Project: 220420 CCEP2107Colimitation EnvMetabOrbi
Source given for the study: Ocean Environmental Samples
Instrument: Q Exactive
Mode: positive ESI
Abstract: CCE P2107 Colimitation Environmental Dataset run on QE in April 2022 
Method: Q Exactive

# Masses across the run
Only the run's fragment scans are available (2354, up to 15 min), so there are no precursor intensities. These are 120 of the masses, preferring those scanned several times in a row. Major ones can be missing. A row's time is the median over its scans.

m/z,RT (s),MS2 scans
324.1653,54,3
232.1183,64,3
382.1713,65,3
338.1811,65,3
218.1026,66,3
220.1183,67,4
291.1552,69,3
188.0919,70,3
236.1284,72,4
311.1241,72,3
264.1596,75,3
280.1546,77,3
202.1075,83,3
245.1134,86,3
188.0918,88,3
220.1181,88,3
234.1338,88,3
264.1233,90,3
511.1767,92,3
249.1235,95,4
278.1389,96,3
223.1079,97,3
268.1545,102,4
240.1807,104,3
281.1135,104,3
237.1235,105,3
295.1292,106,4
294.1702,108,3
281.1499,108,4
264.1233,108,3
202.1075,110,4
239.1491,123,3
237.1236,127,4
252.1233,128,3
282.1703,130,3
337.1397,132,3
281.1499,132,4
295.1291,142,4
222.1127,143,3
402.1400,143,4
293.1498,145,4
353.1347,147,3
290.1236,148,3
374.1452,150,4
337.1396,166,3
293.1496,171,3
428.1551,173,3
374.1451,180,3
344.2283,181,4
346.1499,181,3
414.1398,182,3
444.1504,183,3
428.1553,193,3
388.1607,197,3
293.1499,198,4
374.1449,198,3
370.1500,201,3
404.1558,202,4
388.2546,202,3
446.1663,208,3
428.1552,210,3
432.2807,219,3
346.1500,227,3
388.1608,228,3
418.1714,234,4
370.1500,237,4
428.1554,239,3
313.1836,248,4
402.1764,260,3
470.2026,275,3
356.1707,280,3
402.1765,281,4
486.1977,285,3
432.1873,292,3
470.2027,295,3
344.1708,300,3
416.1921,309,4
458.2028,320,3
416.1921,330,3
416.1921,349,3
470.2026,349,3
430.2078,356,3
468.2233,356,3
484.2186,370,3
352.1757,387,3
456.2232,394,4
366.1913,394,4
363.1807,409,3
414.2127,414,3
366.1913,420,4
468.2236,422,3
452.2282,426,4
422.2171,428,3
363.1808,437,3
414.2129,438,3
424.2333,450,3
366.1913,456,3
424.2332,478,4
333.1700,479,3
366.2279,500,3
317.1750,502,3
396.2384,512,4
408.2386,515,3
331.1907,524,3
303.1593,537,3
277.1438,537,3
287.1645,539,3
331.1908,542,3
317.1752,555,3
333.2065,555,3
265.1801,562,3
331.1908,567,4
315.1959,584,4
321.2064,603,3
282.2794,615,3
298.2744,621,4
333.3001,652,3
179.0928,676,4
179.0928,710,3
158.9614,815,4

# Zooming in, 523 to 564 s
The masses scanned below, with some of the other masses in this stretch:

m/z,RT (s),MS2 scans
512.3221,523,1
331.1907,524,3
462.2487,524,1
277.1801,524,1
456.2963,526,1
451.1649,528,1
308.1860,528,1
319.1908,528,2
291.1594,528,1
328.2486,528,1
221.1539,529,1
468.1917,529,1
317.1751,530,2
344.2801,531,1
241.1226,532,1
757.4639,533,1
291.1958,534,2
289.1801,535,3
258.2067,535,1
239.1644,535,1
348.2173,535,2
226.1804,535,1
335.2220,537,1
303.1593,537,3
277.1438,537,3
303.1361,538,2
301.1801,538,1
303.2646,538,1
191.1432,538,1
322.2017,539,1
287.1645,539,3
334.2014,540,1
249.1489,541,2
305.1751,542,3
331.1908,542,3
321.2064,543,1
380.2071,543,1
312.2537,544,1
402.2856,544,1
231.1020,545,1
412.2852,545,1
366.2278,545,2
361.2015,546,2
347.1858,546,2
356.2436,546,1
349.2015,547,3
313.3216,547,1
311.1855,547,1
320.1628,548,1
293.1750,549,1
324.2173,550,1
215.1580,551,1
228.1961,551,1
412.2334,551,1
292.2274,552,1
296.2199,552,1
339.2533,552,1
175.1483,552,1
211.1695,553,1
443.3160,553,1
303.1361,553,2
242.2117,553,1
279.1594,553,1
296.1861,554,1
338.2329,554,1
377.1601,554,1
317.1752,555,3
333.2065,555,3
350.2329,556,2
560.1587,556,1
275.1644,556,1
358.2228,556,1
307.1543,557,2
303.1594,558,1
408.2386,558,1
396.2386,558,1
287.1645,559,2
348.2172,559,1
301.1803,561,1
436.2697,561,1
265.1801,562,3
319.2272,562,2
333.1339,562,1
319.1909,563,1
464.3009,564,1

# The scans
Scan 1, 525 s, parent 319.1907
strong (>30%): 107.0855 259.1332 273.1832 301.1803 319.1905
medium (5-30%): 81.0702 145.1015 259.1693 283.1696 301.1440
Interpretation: Ion formula C19H27O4+; adduct and structure open. Estimated probability 1.00.
Fragment ions:
319.1905 = C19H27O4+ (precursor)
301.1803 = C19H25O3+ (H2O lost)
283.1696 = C19H23O2+ (2 H2O lost)
259.1693 = C17H23O2+ (C2H4O2 lost)
259.1332 = C16H19O3+ (C3H8O lost)
107.0855 = C8H11+
81.0702 = C6H9+

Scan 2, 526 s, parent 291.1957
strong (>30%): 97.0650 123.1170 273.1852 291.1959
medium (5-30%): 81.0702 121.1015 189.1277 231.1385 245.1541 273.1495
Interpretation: Ion formula C18H27O3+; adduct and structure open. Estimated probability 1.00.
Fragment ions:
291.1959 = C18H27O3+ (precursor)
273.1852 = C18H25O2+ (H2O lost)
245.1541 = C16H21O2+ (C2H6O lost)
231.1385 = C15H19O2+ (C3H8O lost)
189.1277 = C13H17O+
123.1170 = C9H15+
97.0650 = C6H9O+
81.0702 = C6H9+

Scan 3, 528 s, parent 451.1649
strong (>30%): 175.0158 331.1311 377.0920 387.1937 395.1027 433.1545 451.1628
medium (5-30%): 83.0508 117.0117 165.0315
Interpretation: Ion formula probably C19H33O8P2+. Estimated probability 0.61.
Fragment ions:
451.1628 = C19H33O8P2+ (precursor)
433.1545 = C19H31O7P2+ (H2O lost)
395.1027 = C15H25O8P2+ (C4H8 lost)
377.0920 = C15H23O7P2+ (C4H10O lost)
175.0158 = C6H8O4P+
165.0315 = C5H10O4P+

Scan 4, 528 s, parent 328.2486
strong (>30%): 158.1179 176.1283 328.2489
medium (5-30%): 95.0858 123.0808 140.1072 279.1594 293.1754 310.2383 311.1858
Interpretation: Likely CC(C)CC1NC(=O)CCCCCCCC(C)OC(=O)CC1O or a close isomer (C18H33NO4, [M+H]+). Estimated probability 0.76.
Fragment ions:
328.2489 = C18H34NO4+ (precursor)
310.2383 = C18H32NO3+ (H2O lost)
176.1283 = C8H18NO3+
158.1179 = C8H16NO2+
140.1072 = C8H14NO+
123.0808 = C8H11O+
95.0858 = C7H11+

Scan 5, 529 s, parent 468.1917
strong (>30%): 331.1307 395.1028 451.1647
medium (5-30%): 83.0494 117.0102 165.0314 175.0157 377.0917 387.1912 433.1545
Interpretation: Ion formula probably C19H36NO8P2+. Estimated probability 0.51.
Fragment ions:
451.1647 = C19H33O8P2+ (NH3 lost)
433.1545 = C19H31O7P2+ (H2O + NH3 lost)
395.1028 = C15H25O8P2+ (C4H11N lost)
175.0157 = C6H8O4P+
165.0314 = C5H10O4P+
83.0494 = C5H7O+

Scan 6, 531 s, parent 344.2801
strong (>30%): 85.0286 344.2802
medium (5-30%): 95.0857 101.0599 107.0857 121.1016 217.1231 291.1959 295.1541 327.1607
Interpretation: Ion formula probably C19H38NO4+. Estimated probability 0.66.
Fragment ions:
344.2802 = C19H38NO4+ (precursor)
107.0857 = C8H11+
101.0599 = C5H9O2+
95.0857 = C7H11+
85.0286 = C4H5O2+

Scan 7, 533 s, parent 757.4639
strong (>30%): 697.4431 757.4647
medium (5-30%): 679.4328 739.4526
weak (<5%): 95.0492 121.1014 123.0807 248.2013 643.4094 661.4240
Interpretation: Likely formula C42H64N2O10 ([M+H]+, ion C42H65N2O10+). Estimated probability 0.74.
Fragment ions:
757.4647 = C42H65N2O10+ (precursor)
739.4526 = C42H63N2O9+ (H2O lost)
697.4431 = C40H61N2O8+ (C2H4O2 lost)
679.4328 = C40H59N2O7+ (C2H6O3 lost)
661.4240 = C40H57N2O6+
248.2013 = C16H26NO+
123.0807 = C8H11O+
95.0492 = C6H7O+

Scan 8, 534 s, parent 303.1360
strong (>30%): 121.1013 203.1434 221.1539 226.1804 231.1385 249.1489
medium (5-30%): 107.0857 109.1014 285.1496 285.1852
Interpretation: Fragments with one fitting formula: 109.1014 C8H13+, 107.0857 C8H11+.

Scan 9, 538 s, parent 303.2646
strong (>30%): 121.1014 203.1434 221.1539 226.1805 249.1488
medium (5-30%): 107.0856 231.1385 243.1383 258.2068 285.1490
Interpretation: Losses from the precursor: C2H7N to 258.2068.

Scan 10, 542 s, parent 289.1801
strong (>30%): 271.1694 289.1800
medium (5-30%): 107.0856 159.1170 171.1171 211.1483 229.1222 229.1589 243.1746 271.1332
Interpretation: Ion formula C18H25O3+; adduct and structure open. Estimated probability 0.98.
Fragment ions:
289.1800 = C18H25O3+ (precursor)
271.1694 = C18H23O2+ (H2O lost)
243.1746 = C17H23O+ (CH2O2 lost)
229.1589 = C16H21O+ (C2H4O2 lost)
229.1222 = C15H17O2+ (C3H8O lost)
211.1483 = C16H19+ (C2H6O3 lost)
171.1171 = C13H15+
159.1170 = C12H15+
107.0856 = C8H11+

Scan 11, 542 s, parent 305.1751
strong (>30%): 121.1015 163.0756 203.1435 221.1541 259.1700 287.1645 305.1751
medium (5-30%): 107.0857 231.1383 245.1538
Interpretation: Ion formula C18H25O4+; adduct and structure open. Estimated probability 1.00.
Fragment ions:
305.1751 = C18H25O4+ (precursor)
287.1645 = C18H23O3+ (H2O lost)
259.1700 = C17H23O2+ (CH2O2 lost)
245.1538 = C16H21O2+ (C2H4O2 lost)
231.1383 = C15H19O2+ (C3H6O2 lost)
221.1541 = C14H21O2+ (C4H4O2 lost)
203.1435 = C14H19O+
163.0756 = C10H11O2+
107.0857 = C8H11+

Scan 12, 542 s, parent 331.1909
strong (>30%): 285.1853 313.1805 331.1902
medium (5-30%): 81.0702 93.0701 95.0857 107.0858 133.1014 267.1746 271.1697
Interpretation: Ion formula C20H27O4+; adduct and structure open. Estimated probability 1.00.
Fragment ions:
331.1902 = C20H27O4+ (precursor)
313.1805 = C20H25O3+ (H2O lost)
285.1853 = C19H25O2+ (CH2O2 lost)
271.1697 = C18H23O2+ (C2H4O2 lost)
267.1746 = C19H23O+ (CH2O2 + H2O lost)
107.0858 = C8H11+
95.0857 = C7H11+
93.0701 = C7H9+
81.0702 = C6H9+

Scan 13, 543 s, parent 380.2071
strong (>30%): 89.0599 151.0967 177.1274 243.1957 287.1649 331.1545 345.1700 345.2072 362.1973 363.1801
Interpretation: Ion formula C20H30NO6+; adduct and structure open. Estimated probability 1.00.
Fragment ions:
363.1801 = C20H27O6+ (NH3 lost)
362.1973 = C20H28NO5+ (H2O lost)
345.1700 = C20H25O5+ (H2O + NH3 lost)
331.1545 = C19H23O5+
287.1649 = C18H23O3+ (C2H7NO3 lost)
243.1957 = C14H27O3+
177.1274 = C12H17O+
151.0967 = C6H15O4+
89.0599 = C4H9O2+

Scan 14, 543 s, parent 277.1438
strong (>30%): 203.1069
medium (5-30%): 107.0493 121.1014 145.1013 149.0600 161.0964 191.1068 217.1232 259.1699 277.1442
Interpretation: Ion formula C16H21O4+; adduct and structure open. Estimated probability 1.00.
Fragment ions:
277.1442 = C16H21O4+ (precursor)
217.1232 = C14H17O2+ (C2H4O2 lost)
203.1069 = C13H15O2+ (C3H6O2 lost)
191.1068 = C12H15O2+ (C4H6O2 lost)
161.0964 = C11H13O+
149.0600 = C9H9O2+
107.0493 = C7H7O+

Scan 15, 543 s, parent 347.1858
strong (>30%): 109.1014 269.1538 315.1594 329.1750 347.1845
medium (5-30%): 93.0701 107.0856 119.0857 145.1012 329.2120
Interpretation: Ion formula C20H27O5+; adduct and structure open. Estimated probability 1.00.
Fragment ions:
347.1845 = C20H27O5+ (precursor)
329.1750 = C20H25O4+ (H2O lost)
315.1594 = C19H23O4+ (CH4O lost)
269.1538 = C18H21O2+ (C2H6O3 lost)
119.0857 = C9H11+
109.1014 = C8H13+
107.0856 = C8H11+
93.0701 = C7H9+

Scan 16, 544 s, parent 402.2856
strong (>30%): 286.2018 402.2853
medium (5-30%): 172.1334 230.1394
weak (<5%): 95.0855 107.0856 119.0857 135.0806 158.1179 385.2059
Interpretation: Tentatively butyl 3-[bis(3-butoxy-3-oxopropyl)amino]propanoate, CCCCOC(=O)CCN(CCC(=O)OCCCC)CCC(=O)OCCCC (C21H39NO6, [M+H]+). Estimated probability 0.51.
Structure candidates for C21H39NO6 [M+H]+, most likely first:
0.51 butyl 3-[bis(3-butoxy-3-oxopropyl)amino]propanoate, CCCCOC(=O)CCN(CCC(=O)OCCCC)CCC(=O)OCCCC
0.09 CC(C)COC(=O)CCN(CCC(=O)OCC(C)C)CCC(=O)OCC(C)C
0.40 other
Fragment ions:
402.2853 = C21H40NO6+ (precursor)
286.2018 = C15H28NO4+
230.1394 = C11H20NO4+
172.1334 = C9H18NO2+

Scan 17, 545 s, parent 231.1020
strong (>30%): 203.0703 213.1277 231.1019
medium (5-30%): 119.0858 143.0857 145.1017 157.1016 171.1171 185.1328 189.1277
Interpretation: Ion formula probably C14H15O3+. Estimated probability 0.84.
Fragment ions:
231.1019 = C14H15O3+ (precursor)
203.0703 = C12H11O3+ (C2H4 lost)
157.1016 = C12H13+ (C2H2O3 lost)
143.0857 = C11H11+ (C3H4O3 lost)
119.0858 = C9H11+

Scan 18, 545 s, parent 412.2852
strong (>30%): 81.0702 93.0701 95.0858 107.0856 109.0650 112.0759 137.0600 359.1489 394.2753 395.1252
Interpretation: Ion formula C26H38NO3+; adduct and structure open. Estimated probability 1.00.
Fragment ions:
394.2753 = C26H36NO2+ (H2O lost)
137.0600 = C8H9O2+
112.0759 = C6H10NO+
109.0650 = C7H9O+
107.0856 = C8H11+
95.0858 = C7H11+
93.0701 = C7H9+
81.0702 = C6H9+

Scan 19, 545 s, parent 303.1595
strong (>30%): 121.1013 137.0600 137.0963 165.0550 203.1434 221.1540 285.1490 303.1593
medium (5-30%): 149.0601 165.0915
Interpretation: Ion formula C18H23O4+; adduct and structure open. Estimated probability 0.99.
Fragment ions:
303.1593 = C18H23O4+ (precursor)
285.1490 = C18H21O3+ (H2O lost)
221.1540 = C14H21O2+ (C4H2O2 lost)
203.1434 = C14H19O+
165.0915 = C10H13O2+
165.0550 = C9H9O3+
149.0601 = C9H9O2+
137.0963 = C9H13O+
137.0600 = C8H9O2+

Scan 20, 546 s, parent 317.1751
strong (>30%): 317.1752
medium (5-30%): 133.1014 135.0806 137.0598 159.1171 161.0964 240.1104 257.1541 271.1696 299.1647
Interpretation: Ion formula C19H25O4+; adduct and structure open. Estimated probability 1.00.
Fragment ions:
317.1752 = C19H25O4+ (precursor)
299.1647 = C19H23O3+ (H2O lost)
271.1696 = C18H23O2+ (CH2O2 lost)
257.1541 = C17H21O2+ (C2H4O2 lost)
161.0964 = C11H13O+
159.1171 = C12H15+
137.0598 = C8H9O2+

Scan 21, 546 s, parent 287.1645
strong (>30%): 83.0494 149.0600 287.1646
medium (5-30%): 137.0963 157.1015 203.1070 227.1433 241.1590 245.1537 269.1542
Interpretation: Ion formula C18H23O3+; adduct and structure open. Estimated probability 1.00.
Fragment ions:
287.1646 = C18H23O3+ (precursor)
269.1542 = C18H21O2+ (H2O lost)
245.1537 = C16H21O2+ (C2H2O lost)
241.1590 = C17H21O+ (CH2O2 lost)
227.1433 = C16H19O+ (C2H4O2 lost)
203.1070 = C13H15O2+ (C5H8O lost)
157.1015 = C12H13+
149.0600 = C9H9O2+
137.0963 = C9H13O+
83.0494 = C5H7O+

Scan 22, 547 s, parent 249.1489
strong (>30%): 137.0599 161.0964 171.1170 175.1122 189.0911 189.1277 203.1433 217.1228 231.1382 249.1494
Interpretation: Ion formula C15H21O3+; adduct and structure open. Estimated probability 1.00.
Fragment ions:
249.1494 = C15H21O3+ (precursor)
231.1382 = C15H19O2+ (H2O lost)
217.1228 = C14H17O2+ (CH4O lost)
203.1433 = C14H19O+ (CH2O2 lost)
189.1277 = C13H17O+ (C2H4O2 lost)
189.0911 = C12H13O2+ (C3H8O lost)
175.1122 = C12H15O+ (C3H6O2 lost)
171.1170 = C13H15+ (C2H6O3 lost)
161.0964 = C11H13O+ (C4H8O2 lost)
137.0599 = C8H9O2+

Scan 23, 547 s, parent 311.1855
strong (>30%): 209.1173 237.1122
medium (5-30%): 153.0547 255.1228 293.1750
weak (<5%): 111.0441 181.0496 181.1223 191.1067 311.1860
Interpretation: Likely formula C17H26O5 ([M+H]+, ion C17H27O5+). Estimated probability 0.83.
Fragment ions:
311.1860 = C17H27O5+ (precursor)
293.1750 = C17H25O4+ (H2O lost)
255.1228 = C13H19O5+ (C4H8 lost)
237.1122 = C13H17O4+ (C4H10O lost)
209.1173 = C12H17O3+
191.1067 = C12H15O2+
181.0496 = C9H9O4+
153.0547 = C8H9O3+

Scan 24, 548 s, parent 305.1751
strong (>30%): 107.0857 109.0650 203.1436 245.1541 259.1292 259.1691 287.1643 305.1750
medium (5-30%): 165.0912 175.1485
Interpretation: Ion formula C18H25O4+; adduct and structure open. Estimated probability 1.00.
Fragment ions:
305.1750 = C18H25O4+ (precursor)
287.1643 = C18H23O3+ (H2O lost)
259.1691 = C17H23O2+ (CH2O2 lost)
245.1541 = C16H21O2+ (C2H4O2 lost)
203.1436 = C14H19O+
175.1485 = C13H19+
165.0912 = C10H13O2+
109.0650 = C7H9O+
107.0857 = C8H11+

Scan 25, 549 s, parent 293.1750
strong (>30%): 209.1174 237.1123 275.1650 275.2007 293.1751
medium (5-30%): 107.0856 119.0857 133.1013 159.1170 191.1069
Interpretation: Ion formula C17H25O4+; adduct and structure open. Estimated probability 1.00.
Fragment ions:
293.1751 = C17H25O4+ (precursor)
275.1650 = C17H23O3+ (H2O lost)
237.1123 = C13H17O4+ (C4H8 lost)
209.1174 = C12H17O3+ (C5H8O lost)
191.1069 = C12H15O2+
159.1170 = C12H15+
119.0857 = C9H11+
107.0856 = C8H11+

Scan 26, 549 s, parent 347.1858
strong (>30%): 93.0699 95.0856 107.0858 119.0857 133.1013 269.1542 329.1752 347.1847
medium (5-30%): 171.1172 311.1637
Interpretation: Ion formula C20H27O5+; adduct and structure open. Estimated probability 0.99.
Fragment ions:
347.1847 = C20H27O5+ (precursor)
329.1752 = C20H25O4+ (H2O lost)
311.1637 = C20H23O3+ (2 H2O lost)
269.1542 = C18H21O2+ (C2H6O3 lost)
171.1172 = C13H15+
119.0857 = C9H11+
107.0858 = C8H11+
95.0856 = C7H11+
93.0699 = C7H9+

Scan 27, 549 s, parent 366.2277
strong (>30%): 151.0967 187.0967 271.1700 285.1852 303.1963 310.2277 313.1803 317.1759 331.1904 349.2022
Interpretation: Likely formula C20H28O5 ([M+NH4]+, ion C20H32NO5+). Estimated probability 0.99.
Fragment ions:
349.2022 = C20H29O5+ (NH3 lost)
331.1904 = C20H27O4+ (H2O + NH3 lost)
317.1759 = C19H25O4+
313.1803 = C20H25O3+ (2 H2O + NH3 lost)
303.1963 = C19H27O3+ (CH5NO2 lost)
285.1852 = C19H25O2+
271.1700 = C18H23O2+
187.0967 = C9H15O4+
151.0967 = C6H15O4+

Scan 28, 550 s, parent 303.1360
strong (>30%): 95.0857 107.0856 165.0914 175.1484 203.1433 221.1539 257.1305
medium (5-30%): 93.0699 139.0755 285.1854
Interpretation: Ion formula C15H24ClO4+; adduct and structure open. This ion alone may not settle the call. Estimated probability 0.90.
Fragment ions:
257.1305 = C14H22ClO2+ (CH2O2 lost)
221.1539 = C14H21O2+ (CH3ClO2 lost)
203.1433 = C14H19O+
175.1484 = C13H19+
165.0914 = C10H13O2+
139.0755 = C8H11O2+
107.0856 = C8H11+
95.0857 = C7H11+
93.0699 = C7H9+

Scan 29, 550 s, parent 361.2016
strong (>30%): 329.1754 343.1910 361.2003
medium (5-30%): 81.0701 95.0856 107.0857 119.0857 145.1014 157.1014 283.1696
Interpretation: Ion formula C21H29O5+; adduct and structure open. Estimated probability 1.00.
Fragment ions:
361.2003 = C21H29O5+ (precursor)
343.1910 = C21H27O4+ (H2O lost)
329.1754 = C20H25O4+ (CH4O lost)
283.1696 = C19H23O2+ (C2H6O3 lost)
157.1014 = C12H13+
119.0857 = C9H11+
107.0857 = C8H11+
95.0856 = C7H11+
81.0701 = C6H9+

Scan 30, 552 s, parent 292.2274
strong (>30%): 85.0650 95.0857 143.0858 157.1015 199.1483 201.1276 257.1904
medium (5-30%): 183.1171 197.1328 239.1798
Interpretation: Likely formula C18H26O2 ([M+NH4]+, ion C18H30NO2+). Estimated probability 0.98.
Fragment ions:
257.1904 = C18H25O+ (H2O + NH3 lost)
239.1798 = C18H23+ (2 H2O + NH3 lost)
199.1483 = C15H19+
197.1328 = C15H17+
157.1015 = C12H13+
143.0858 = C11H11+
95.0857 = C7H11+
85.0650 = C5H9O+

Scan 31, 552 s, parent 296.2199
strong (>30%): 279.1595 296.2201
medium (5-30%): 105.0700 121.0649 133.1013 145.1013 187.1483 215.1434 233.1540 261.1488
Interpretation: No confident match or formula.

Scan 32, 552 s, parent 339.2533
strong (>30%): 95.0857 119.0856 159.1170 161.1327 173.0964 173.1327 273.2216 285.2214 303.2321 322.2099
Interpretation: Ion formula C20H35O4+; adduct and structure open. Estimated probability 1.00.
Fragment ions:
303.2321 = C20H31O2+ (2 H2O lost)
285.2214 = C20H29O+ (3 H2O lost)
273.2216 = C19H29O+
173.1327 = C13H17+
173.0964 = C12H13O+
161.1327 = C12H17+
159.1170 = C12H15+
119.0856 = C9H11+
95.0857 = C7H11+

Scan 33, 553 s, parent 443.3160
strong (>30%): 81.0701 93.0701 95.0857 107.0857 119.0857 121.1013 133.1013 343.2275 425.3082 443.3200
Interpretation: Ion formula C28H43O4+; adduct and structure open. Estimated probability 1.00.
Fragment ions:
443.3200 = C28H43O4+ (precursor)
343.2275 = C22H31O3+
119.0857 = C9H11+
107.0857 = C8H11+
95.0857 = C7H11+
93.0701 = C7H9+
81.0701 = C6H9+

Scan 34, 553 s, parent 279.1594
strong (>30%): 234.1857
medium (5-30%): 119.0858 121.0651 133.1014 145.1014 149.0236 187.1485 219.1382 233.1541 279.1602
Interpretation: Likely formula C16H22O4 ([M+H]+, ion C16H23O4+). Estimated probability 0.96.
Fragment ions:
279.1602 = C16H23O4+ (precursor)
233.1541 = C15H21O2+ (CH2O2 lost)
219.1382 = C14H19O2+ (C2H4O2 lost)
187.1485 = C14H19+ (C2H4O4 lost)
149.0236 = C8H5O3+
121.0651 = C8H9O+
119.0858 = C9H11+

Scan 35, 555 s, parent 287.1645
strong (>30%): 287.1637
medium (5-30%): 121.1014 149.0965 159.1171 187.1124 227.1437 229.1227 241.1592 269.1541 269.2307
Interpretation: Ion formula C18H23O3+; adduct and structure open. Estimated probability 1.00.
Fragment ions:
287.1637 = C18H23O3+ (precursor)
269.1541 = C18H21O2+ (H2O lost)
241.1592 = C17H21O+ (CH2O2 lost)
229.1227 = C15H17O2+ (C3H6O lost)
227.1437 = C16H19O+ (C2H4O2 lost)
187.1124 = C13H15O+
159.1171 = C12H15+
149.0965 = C10H13O+

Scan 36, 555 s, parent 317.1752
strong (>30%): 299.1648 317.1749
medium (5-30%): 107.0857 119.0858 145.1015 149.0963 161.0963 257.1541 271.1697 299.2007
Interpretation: Ion formula C19H25O4+; adduct and structure open. Estimated probability 1.00.
Fragment ions:
317.1749 = C19H25O4+ (precursor)
299.1648 = C19H23O3+ (H2O lost)
271.1697 = C18H23O2+ (CH2O2 lost)
257.1541 = C17H21O2+ (C2H4O2 lost)
161.0963 = C11H13O+
149.0963 = C10H13O+
119.0858 = C9H11+
107.0857 = C8H11+

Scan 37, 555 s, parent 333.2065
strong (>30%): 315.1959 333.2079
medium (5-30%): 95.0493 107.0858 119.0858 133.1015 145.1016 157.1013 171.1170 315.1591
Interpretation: Ion formula C20H29O4+; adduct and structure open. Estimated probability 0.99.
Fragment ions:
333.2079 = C20H29O4+ (precursor)
315.1959 = C20H27O3+ (H2O lost)
171.1170 = C13H15+
157.1013 = C12H13+
119.0858 = C9H11+
107.0858 = C8H11+
95.0493 = C6H7O+

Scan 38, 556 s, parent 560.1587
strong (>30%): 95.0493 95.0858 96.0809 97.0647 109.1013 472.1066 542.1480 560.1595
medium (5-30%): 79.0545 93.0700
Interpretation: Losses from the precursor: H2O to 542.1480. Ranked ion formulas (unconfirmed): C27H30NO10S+ 0.87. Under C27H30NO10S+: assigned ions: 542.1480 C27H28NO9S+, 472.1066 C23H22NO8S+, 109.1013 C8H13+, 97.0647 C6H9O+, 96.0809 C6H10N+, 95.0858 C7H11+, 95.0493 C6H7O+, 93.0700 C7H9+, 79.0545 C6H7+.

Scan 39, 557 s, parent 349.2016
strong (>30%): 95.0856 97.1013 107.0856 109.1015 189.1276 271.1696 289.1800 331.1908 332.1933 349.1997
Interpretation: Elutes with scan 27, and the two masses fit one molecule, C20H28O5, as [M+NH4]+ there and [M+H]+ here. So this ion is probably C20H29O5+.
Fragment ions:
349.1997 = C20H29O5+ (precursor)
331.1908 = C20H27O4+ (H2O lost)
289.1800 = C18H25O3+ (C2H4O2 lost)
271.1696 = C18H23O2+ (C2H6O3 lost)
189.1276 = C13H17O+
109.1015 = C8H13+
107.0856 = C8H11+
97.1013 = C7H13+
95.0856 = C7H11+

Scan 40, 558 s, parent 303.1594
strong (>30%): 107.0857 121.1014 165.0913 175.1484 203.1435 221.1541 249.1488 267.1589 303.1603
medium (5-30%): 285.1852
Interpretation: Ion formula C18H23O4+; adduct and structure open. Estimated probability 1.00.
Fragment ions:
303.1603 = C18H23O4+ (precursor)
249.1488 = C15H21O3+ (C3H2O lost)
221.1541 = C14H21O2+ (C4H2O2 lost)
203.1435 = C14H19O+
175.1484 = C13H19+
165.0913 = C10H13O2+
107.0857 = C8H11+

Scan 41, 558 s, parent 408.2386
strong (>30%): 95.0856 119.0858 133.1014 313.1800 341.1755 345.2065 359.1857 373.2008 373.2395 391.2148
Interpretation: Likely formula C22H30O6 ([M+NH4]+, ion C22H34NO6+). Estimated probability 0.95.
Fragment ions:
373.2008 = C22H29O5+ (H2O + NH3 lost)
359.1857 = C21H27O5+
345.2065 = C21H29O4+ (CH5NO2 lost)
341.1755 = C21H25O4+
313.1800 = C20H25O3+
119.0858 = C9H11+
95.0856 = C7H11+

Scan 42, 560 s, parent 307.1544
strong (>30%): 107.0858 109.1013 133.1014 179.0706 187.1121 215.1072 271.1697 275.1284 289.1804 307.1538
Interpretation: Ion formula C17H23O5+; adduct and structure open. Estimated probability 1.00.
Fragment ions:
307.1538 = C17H23O5+ (precursor)
275.1284 = C16H19O4+ (CH4O lost)
215.1072 = C14H15O2+ (C3H8O3 lost)
187.1121 = C13H15O+
179.0706 = C10H11O3+
109.1013 = C8H13+
107.0858 = C8H11+

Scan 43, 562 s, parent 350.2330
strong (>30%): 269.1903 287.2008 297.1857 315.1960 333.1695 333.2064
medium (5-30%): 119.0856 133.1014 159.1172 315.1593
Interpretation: Likely formula C20H28O4 ([M+NH4]+, ion C20H32NO4+). Estimated probability 0.98.
Fragment ions:
333.2064 = C20H29O4+ (NH3 lost)
315.1960 = C20H27O3+ (H2O + NH3 lost)
297.1857 = C20H25O2+ (2 H2O + NH3 lost)
287.2008 = C19H27O2+ (CH5NO2 lost)
269.1903 = C19H25O+
159.1172 = C12H15+
119.0856 = C9H11+

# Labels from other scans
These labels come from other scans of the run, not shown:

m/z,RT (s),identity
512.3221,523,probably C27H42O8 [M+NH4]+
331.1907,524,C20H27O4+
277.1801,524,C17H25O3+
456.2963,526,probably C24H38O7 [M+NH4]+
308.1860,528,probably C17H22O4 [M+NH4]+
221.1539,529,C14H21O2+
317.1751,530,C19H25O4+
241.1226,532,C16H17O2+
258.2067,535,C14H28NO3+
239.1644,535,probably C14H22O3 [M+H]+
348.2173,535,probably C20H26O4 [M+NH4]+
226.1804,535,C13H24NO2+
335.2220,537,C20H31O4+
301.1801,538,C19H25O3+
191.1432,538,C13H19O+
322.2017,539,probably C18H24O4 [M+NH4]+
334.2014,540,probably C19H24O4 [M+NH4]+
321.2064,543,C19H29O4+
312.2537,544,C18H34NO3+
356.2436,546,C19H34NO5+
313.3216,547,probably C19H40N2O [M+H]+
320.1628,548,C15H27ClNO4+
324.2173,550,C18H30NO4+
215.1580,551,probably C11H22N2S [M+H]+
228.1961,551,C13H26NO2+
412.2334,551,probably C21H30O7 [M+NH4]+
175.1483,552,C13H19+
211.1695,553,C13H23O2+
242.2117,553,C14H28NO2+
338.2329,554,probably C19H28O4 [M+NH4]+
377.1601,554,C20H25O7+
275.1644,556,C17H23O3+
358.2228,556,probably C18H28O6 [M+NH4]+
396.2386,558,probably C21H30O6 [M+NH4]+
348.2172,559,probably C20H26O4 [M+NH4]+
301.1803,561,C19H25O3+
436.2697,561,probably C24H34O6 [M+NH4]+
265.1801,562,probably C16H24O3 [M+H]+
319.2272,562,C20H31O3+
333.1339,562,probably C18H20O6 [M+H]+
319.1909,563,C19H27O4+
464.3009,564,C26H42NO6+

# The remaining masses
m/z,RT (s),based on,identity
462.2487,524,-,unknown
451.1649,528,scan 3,tentatively C19H33O8P2+
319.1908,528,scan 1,C19H27O4+
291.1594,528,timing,probably [M+H]+ of the molecule that gives 308.1860 (C17H22O4)
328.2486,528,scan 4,"likely CC(C)CC1NC(=O)CCCCCCCC(C)OC(=O)CC1O or an isomer, C18H33NO4 [M+H]+"
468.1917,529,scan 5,tentatively C19H36NO8P2+
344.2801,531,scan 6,tentatively C19H38NO4+
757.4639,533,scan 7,probably C42H64N2O10 [M+H]+
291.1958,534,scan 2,C18H27O3+
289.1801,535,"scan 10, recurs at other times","C18H25O3+ (perhaps background, or a peak's tail)"
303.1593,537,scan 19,C18H23O4+
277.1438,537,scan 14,C16H21O4+
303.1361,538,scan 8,unknown
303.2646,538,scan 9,unknown
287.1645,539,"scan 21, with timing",probably [M+H-H2O]+ of the molecule that gives 322.2017 (C18H24O4)
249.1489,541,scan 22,C15H21O3+
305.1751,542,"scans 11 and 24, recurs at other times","C18H25O4+ (perhaps background, or a peak's tail)"
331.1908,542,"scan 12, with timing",probably [M+H-H2O]+ of the molecule that gives 349.2015 (C20H28O5)
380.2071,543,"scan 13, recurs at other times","C20H30NO6+ (perhaps background, or a peak's tail)"
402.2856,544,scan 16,"tentatively butyl 3-[bis(3-butoxy-3-oxopropyl)amino]propanoate, C21H39NO6 [M+H]+, usually a lab contaminant"
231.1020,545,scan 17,tentatively C14H15O3+
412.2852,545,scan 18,C26H38NO3+
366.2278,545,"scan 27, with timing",probably [M+NH4]+ of the molecule that gives 349.2015 (C20H28O5)
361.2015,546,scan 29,C21H29O5+
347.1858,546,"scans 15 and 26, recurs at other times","C20H27O5+ (perhaps background, or a peak's tail)"
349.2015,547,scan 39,probably C20H28O5 [M+H]+
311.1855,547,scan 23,probably C17H26O5 [M+H]+
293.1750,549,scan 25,C17H25O4+
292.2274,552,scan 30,probably C18H26O2 [M+NH4]+
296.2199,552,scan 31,unknown
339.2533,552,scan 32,C20H35O4+
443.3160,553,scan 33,C28H43O4+
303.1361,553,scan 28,probably C15H24ClO4+
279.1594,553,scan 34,probably C16H22O4 [M+H]+
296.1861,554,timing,probably [M+NH4]+ of the molecule that gives 279.1594 (C16H22O4)
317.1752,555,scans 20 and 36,C19H25O4+
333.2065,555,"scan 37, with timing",probably [M+H]+ of the molecule that gives 350.2329 (C20H28O4)
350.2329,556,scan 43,probably C20H28O4 [M+NH4]+
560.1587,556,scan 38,unknown
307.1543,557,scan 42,C17H23O5+
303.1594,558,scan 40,C18H23O4+
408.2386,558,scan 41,probably C22H30O6 [M+NH4]+
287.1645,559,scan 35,C18H23O3+

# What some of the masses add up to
- At 528 s, 2 masses probably come from one molecule, C17H22O4: 308.1860 [M+NH4]+ and 291.1594 [M+H]+.
- At 539 s, 2 masses probably come from one molecule, C18H24O4: 322.2017 [M+NH4]+ and 287.1645 [M+H-H2O]+.
- At 547 s, 3 masses probably come from one molecule, C20H28O5: 349.2015 [M+H]+, 366.2278 [M+NH4]+ and 331.1908 [M+H-H2O]+.
- At 553 s, 2 masses probably come from one molecule, C16H22O4: 279.1594 [M+H]+ and 296.1861 [M+NH4]+.
- At 556 s, 2 masses probably come from one molecule, C20H28O4: 350.2329 [M+NH4]+ and 333.2065 [M+H]+.